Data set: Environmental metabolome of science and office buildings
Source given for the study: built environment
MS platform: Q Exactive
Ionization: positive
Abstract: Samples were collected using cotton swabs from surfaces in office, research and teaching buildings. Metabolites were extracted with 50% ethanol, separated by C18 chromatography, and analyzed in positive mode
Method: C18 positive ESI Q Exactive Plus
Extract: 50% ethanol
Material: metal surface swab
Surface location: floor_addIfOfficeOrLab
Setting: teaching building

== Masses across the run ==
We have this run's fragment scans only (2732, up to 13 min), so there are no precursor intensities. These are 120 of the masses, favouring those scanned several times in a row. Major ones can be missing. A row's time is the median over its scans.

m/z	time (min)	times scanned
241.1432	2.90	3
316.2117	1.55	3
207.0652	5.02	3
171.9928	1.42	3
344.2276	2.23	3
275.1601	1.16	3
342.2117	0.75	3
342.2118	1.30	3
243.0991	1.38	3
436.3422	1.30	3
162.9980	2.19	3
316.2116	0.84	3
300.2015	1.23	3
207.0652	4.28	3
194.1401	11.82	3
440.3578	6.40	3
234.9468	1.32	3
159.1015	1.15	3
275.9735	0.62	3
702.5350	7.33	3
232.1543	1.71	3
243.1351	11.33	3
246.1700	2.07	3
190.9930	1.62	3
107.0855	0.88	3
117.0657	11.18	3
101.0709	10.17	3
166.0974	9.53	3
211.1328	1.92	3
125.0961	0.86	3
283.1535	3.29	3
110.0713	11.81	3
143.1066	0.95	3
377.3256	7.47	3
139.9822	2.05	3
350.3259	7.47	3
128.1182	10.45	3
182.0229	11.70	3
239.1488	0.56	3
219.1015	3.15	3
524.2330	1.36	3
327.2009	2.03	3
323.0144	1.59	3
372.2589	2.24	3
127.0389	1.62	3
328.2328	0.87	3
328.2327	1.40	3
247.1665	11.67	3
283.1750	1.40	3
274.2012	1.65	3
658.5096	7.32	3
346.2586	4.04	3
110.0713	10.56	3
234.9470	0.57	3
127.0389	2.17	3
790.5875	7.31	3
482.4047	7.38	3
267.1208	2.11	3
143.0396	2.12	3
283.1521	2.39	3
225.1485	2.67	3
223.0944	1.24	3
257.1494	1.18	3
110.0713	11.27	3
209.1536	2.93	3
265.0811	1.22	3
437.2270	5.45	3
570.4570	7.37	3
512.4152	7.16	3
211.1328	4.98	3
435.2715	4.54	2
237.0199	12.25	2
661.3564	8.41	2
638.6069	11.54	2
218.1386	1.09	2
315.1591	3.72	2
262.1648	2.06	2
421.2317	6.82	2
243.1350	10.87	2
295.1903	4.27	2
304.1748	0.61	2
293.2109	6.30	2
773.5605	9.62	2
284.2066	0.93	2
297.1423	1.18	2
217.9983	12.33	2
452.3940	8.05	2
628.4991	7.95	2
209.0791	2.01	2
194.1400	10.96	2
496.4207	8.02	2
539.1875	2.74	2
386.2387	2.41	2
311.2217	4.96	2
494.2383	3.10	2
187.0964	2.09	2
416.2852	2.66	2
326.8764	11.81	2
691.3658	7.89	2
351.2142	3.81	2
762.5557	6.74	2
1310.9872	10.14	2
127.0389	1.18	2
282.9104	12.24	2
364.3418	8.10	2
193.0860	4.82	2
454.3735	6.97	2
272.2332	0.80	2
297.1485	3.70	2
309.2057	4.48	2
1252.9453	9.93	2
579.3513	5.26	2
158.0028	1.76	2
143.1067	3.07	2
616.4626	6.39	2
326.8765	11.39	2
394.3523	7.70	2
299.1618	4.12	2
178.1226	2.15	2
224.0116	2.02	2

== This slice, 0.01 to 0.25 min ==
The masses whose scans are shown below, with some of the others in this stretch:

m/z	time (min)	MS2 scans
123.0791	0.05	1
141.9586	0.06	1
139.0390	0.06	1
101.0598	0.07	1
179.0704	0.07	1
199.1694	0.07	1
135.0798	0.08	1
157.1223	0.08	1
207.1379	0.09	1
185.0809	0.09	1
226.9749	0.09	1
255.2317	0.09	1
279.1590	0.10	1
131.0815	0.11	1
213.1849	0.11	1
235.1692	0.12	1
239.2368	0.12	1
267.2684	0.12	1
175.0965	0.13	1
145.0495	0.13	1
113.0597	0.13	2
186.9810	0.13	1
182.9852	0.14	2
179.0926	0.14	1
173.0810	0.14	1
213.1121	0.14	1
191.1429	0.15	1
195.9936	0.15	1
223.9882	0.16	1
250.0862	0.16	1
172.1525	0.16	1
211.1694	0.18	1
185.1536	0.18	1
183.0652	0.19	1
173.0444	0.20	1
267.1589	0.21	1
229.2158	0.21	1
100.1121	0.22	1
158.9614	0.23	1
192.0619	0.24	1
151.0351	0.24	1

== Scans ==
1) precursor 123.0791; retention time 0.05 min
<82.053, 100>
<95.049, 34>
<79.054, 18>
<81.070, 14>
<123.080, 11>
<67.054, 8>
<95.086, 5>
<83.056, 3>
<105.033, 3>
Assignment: The ion is C8H11O+.

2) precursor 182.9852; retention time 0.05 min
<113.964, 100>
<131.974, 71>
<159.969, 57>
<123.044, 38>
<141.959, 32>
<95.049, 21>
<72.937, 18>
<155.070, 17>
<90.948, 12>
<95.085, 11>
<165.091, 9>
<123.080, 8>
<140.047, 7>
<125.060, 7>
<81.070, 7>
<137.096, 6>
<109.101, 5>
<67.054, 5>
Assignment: Reads as iron adduct ion (FeC5H7N2O2+).

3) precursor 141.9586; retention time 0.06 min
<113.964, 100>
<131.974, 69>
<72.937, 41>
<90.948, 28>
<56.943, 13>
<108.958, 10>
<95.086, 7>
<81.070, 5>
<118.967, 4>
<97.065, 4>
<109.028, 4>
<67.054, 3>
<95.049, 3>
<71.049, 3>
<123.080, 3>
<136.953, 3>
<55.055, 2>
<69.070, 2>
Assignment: Likely inorganic or metal-containing ion.

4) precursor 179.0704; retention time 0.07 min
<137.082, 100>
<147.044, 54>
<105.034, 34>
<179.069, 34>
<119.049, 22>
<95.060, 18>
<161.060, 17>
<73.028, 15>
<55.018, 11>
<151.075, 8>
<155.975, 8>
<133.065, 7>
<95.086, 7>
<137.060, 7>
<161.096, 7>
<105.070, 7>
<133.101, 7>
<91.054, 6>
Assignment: The ion is C10H11O3+.
Assigned peaks:
179.069 C10H11O3+ precursor
161.060 C10H9O2+ (loss of H2O)
151.075 C9H11O2+ (loss of CO)
147.044 C9H7O2+ (loss of CH4O)
137.060 C8H9O2+ (loss of C2H2O)
133.065 C9H9O+ (loss of CH2O2)
119.049 C8H7O+ (loss of C2H4O2)
105.070 C8H9+ (loss of C2H2O3)
105.034 C7H5O+ (loss of C3H6O2)
95.086 C7H11+ (loss of C3O3)
91.054 C7H7+ (loss of C3H4O3)
73.028 C3H5O2+
55.018 C3H3O+

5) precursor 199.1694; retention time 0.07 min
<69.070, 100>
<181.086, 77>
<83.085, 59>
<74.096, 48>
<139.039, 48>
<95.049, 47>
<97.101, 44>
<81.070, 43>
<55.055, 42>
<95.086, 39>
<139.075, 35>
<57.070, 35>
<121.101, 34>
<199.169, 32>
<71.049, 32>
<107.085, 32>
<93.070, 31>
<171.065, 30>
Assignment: Likely formula C12H22O2 ([M+H]+, ion C12H23O2+).
Candidates for C12H22O2 [M+H]+, with the chance of each:
5-Dodecanolide, CCCCCCCC1CCCC(=O)O1: 0.14
3Z-Decenyl acetate, CCCCCCC=CCCOC(C)=O: 0.04
none of these: 0.82
Assigned peaks:
199.169 C12H23O2+ precursor
121.101 C9H13+
107.085 C8H11+
97.101 C7H13+
95.086 C7H11+
95.049 C6H7O+
93.070 C7H9+
83.085 C6H11+
81.070 C6H9+
71.049 C4H7O+
69.070 C5H9+
57.070 C4H9+
55.055 C4H7+

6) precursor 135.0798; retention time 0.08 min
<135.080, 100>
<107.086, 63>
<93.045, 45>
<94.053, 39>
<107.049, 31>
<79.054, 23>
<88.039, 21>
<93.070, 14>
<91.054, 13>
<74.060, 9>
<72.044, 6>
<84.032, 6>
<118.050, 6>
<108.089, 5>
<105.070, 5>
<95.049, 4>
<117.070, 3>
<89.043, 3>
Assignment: Ion formula probably C9H11O+. The call may need more than this one scan.
Assigned peaks:
135.080 C9H11O+ precursor
117.070 C9H9+ (loss of H2O)
107.086 C8H11+ (loss of CO)
107.049 C7H7O+ (loss of C2H4)
105.070 C8H9+ (loss of CH2O)
93.070 C7H9+ (loss of C2H2O)
91.054 C7H7+ (loss of C2H4O)
79.054 C6H7+ (loss of C3H4O)

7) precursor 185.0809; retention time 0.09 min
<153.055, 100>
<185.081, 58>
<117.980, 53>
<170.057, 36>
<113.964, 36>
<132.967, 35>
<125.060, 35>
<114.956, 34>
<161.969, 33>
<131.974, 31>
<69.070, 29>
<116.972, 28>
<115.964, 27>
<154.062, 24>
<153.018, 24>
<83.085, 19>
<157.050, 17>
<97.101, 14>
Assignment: Likely formula C9H12O4 ([M+H]+, ion C9H13O4+).

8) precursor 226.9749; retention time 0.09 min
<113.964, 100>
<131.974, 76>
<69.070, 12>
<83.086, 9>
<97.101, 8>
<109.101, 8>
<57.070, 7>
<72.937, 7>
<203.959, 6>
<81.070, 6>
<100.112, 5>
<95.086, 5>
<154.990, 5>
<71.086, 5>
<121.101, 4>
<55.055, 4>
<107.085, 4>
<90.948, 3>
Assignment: Reads as iron adduct ion (FeC6H7N2O4+).

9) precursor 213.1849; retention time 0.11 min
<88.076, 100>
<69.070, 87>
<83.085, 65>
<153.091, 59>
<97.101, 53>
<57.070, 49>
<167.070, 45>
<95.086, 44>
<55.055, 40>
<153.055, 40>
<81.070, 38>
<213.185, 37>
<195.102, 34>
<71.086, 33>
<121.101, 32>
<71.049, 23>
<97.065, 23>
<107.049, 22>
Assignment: Likely formula C13H24O2 ([M+H]+, ion C13H25O2+).
Assigned peaks:
213.185 C13H25O2+ precursor
97.101 C7H13+
97.065 C6H9O+
95.086 C7H11+
83.085 C6H11+
81.070 C6H9+
71.086 C5H11+
71.049 C4H7O+
69.070 C5H9+
57.070 C4H9+
55.055 C4H7+

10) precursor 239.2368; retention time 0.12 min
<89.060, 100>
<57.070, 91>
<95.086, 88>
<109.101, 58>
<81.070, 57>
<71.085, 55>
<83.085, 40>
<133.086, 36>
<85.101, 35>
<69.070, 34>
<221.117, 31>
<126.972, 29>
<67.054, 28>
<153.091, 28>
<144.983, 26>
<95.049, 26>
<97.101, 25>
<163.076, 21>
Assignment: The ion is C16H31O+.
Assigned peaks:
109.101 C8H13+
97.101 C7H13+
95.086 C7H11+
85.101 C6H13+
83.085 C6H11+
81.070 C6H9+
71.085 C5H11+
69.070 C5H9+
67.054 C5H7+
57.070 C4H9+

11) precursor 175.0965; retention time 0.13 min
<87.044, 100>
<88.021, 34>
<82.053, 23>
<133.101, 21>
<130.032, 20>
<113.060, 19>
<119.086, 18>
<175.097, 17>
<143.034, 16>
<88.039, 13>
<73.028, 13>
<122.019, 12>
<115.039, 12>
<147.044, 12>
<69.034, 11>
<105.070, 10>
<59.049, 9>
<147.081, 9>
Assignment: Ion formula probably C8H15O4+.

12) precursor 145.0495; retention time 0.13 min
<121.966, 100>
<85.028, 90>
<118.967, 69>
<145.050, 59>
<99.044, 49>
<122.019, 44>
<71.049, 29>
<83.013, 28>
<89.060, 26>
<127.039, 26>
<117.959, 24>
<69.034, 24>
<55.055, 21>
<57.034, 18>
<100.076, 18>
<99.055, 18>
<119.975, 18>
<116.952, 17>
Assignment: The ion is C6H9O4+.
Assigned peaks:
145.050 C6H9O4+ precursor
127.039 C6H7O3+ (loss of H2O)
99.044 C5H7O2+ (loss of CH2O2)
89.060 C4H9O2+ (loss of C2O2)
85.028 C4H5O2+ (loss of C2H4O2)
83.013 C4H3O2+ (loss of C2H6O2)
71.049 C4H7O+ (loss of C2H2O3)
69.034 C4H5O+ (loss of C2H4O3)
57.034 C3H5O+ (loss of C3H4O3)
55.055 C4H7+ (loss of C2H2O4)

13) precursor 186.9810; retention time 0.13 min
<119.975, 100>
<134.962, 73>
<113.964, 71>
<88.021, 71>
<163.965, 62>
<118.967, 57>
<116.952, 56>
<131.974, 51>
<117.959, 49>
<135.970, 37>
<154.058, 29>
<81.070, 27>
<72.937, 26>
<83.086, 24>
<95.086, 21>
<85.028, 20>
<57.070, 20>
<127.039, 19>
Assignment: Likely inorganic or metal-containing ion.

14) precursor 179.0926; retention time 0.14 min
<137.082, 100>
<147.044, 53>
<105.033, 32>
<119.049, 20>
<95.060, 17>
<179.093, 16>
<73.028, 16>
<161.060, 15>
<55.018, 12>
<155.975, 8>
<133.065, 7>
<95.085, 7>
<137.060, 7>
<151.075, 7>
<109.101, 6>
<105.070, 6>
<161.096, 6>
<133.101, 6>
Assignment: Likely formula C8H10N4O ([M+H]+, ion C8H11N4O+). A better scan would help confirm this.
Assigned peaks:
179.093 C8H11N4O+ precursor
137.082 C6H9N4+ (loss of C2H2O)
95.060 C5H7N2+ (loss of C3H4N2O)
55.018 C3H3O+

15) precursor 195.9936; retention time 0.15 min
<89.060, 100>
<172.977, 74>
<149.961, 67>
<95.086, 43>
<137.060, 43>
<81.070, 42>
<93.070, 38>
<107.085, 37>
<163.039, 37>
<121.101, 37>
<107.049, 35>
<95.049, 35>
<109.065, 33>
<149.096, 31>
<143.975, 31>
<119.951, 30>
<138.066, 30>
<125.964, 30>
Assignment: Reads as iron adduct ion (FeC6H8N2O2+). A better scan would help confirm this.

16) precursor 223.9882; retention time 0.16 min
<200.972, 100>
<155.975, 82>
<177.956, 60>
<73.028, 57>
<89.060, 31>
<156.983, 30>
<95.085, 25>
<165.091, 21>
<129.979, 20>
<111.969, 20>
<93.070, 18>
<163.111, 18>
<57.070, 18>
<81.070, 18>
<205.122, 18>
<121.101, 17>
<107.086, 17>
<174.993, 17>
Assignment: Likely inorganic or metal-containing ion. A better scan would help confirm this.

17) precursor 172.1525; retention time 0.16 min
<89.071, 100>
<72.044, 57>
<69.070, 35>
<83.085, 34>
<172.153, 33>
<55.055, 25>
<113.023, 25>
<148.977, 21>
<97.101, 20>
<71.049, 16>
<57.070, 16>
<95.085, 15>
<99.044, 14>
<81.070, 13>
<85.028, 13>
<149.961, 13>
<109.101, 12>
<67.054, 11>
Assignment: Likely formula C9H18N2O ([M+H]+, ion C9H19N2O+). What was isolated is the M+1 isotope of that ion.

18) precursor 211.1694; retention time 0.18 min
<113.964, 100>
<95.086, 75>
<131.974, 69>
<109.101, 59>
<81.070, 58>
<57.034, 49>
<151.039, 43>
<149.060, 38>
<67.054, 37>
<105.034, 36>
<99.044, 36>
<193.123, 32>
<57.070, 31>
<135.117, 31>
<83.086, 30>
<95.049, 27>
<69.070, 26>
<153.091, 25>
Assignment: Likely formula C13H22O2 ([M+H]+, ion C13H23O2+).
Assigned peaks:
153.091 C9H13O2+ (loss of C4H10)
135.117 C10H15+ (loss of C3H8O2)
109.101 C8H13+
99.044 C5H7O2+
95.086 C7H11+
95.049 C6H7O+
83.086 C6H11+
81.070 C6H9+
69.070 C5H9+
67.054 C5H7+
57.070 C4H9+
57.034 C3H5O+

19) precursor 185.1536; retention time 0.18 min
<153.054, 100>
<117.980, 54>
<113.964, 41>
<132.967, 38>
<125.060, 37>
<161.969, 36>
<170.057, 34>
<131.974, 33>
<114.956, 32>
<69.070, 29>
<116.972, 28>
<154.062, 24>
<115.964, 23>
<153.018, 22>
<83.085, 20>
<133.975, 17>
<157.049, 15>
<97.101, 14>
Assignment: Likely formula C11H20O2 ([M+H]+, ion C11H21O2+). Some main peaks are unassigned, so the spectrum may be mixed.

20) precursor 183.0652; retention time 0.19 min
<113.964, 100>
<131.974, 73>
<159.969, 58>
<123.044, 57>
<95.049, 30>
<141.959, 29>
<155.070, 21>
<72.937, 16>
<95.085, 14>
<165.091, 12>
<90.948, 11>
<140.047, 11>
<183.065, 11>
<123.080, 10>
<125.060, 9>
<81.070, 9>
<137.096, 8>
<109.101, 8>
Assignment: Likely formula C9H10O4 ([M+H]+, ion C9H11O4+). Some main peaks are unassigned, so the spectrum may be mixed.

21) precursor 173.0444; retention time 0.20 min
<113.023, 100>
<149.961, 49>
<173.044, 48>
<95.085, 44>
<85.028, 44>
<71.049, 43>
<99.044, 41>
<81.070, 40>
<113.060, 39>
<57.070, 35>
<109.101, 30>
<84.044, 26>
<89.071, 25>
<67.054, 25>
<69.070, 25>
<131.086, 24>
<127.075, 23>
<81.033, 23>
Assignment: Ion formula probably C7H9O5+.
Assigned peaks:
173.044 C7H9O5+ precursor
113.023 C5H5O3+ (loss of C2H4O2)
99.044 C5H7O2+ (loss of C2H2O3)
85.028 C4H5O2+ (loss of C3H4O3)
81.033 C5H5O+ (loss of C2H4O4)
71.049 C4H7O+
67.054 C5H7+
57.070 C4H9+

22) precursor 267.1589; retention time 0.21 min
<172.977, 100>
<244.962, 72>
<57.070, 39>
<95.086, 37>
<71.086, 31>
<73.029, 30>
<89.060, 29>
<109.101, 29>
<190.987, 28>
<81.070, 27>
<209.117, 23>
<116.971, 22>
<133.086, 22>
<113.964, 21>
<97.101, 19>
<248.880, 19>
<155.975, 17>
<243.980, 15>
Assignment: Ion formula probably C15H23O4+. Some main peaks are unassigned, so the spectrum may be mixed.

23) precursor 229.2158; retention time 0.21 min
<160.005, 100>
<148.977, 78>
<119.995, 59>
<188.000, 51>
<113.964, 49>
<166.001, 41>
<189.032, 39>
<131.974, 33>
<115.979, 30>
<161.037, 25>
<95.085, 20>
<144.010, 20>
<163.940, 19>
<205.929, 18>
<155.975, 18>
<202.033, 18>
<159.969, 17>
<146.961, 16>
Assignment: Ion formula probably C14H29O2+. A better scan would help confirm this. Some main peaks are unassigned, so the spectrum may be mixed.

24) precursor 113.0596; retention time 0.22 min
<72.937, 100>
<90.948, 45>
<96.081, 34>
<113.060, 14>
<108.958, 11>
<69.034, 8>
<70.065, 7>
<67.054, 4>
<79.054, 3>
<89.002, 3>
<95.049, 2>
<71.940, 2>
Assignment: The ion is C6H9O2+. A better scan would help confirm this. Some main peaks are unassigned, so the spectrum may be mixed.

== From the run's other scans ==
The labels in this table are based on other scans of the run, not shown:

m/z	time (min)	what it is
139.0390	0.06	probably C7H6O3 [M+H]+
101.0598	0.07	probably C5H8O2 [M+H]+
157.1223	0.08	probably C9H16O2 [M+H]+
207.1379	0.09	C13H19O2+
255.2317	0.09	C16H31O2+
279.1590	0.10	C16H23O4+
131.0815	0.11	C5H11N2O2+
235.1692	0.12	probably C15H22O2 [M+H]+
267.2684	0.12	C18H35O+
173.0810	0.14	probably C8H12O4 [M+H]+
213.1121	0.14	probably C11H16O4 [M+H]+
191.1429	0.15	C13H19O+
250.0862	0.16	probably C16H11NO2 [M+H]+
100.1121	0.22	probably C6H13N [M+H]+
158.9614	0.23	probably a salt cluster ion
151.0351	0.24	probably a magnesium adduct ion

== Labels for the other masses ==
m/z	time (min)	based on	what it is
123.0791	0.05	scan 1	probably C8H11O+
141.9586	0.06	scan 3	probably an inorganic or metal-containing ion
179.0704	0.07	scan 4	C10H11O3+
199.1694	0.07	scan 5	probably C12H22O2 [M+H]+
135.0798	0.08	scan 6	tentatively C9H11O+
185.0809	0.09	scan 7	probably C9H12O4 [M+H]+
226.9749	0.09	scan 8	probably an iron adduct ion
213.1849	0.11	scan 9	probably C13H24O2 [M+H]+
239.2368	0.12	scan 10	C16H31O+
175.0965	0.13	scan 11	tentatively C8H15O4+
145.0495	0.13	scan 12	C6H9O4+
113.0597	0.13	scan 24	probably C6H9O2+ (the spectrum may be mixed)
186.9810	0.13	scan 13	probably an inorganic or metal-containing ion
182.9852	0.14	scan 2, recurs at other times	probably an iron adduct ion (perhaps background, or a peak's tail)
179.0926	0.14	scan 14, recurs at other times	probably C8H10N4O [M+H]+ (perhaps background, or a peak's tail)
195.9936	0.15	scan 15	probably an iron adduct ion
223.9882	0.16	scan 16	probably an inorganic or metal-containing ion
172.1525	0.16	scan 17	perhaps an isotope peak of C9H19N2O+
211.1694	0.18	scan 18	probably C13H22O2 [M+H]+
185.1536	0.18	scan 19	probably C11H20O2 [M+H]+ (the spectrum may be mixed)
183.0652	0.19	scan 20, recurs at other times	probably C9H10O4 [M+H]+ (the spectrum may be mixed) (perhaps background, or a peak's tail)
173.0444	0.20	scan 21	tentatively C7H9O5+
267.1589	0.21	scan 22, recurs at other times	tentatively C15H23O4+ (the spectrum may be mixed) (perhaps background, or a peak's tail)
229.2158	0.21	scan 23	tentatively C14H29O2+ (the spectrum may be mixed)
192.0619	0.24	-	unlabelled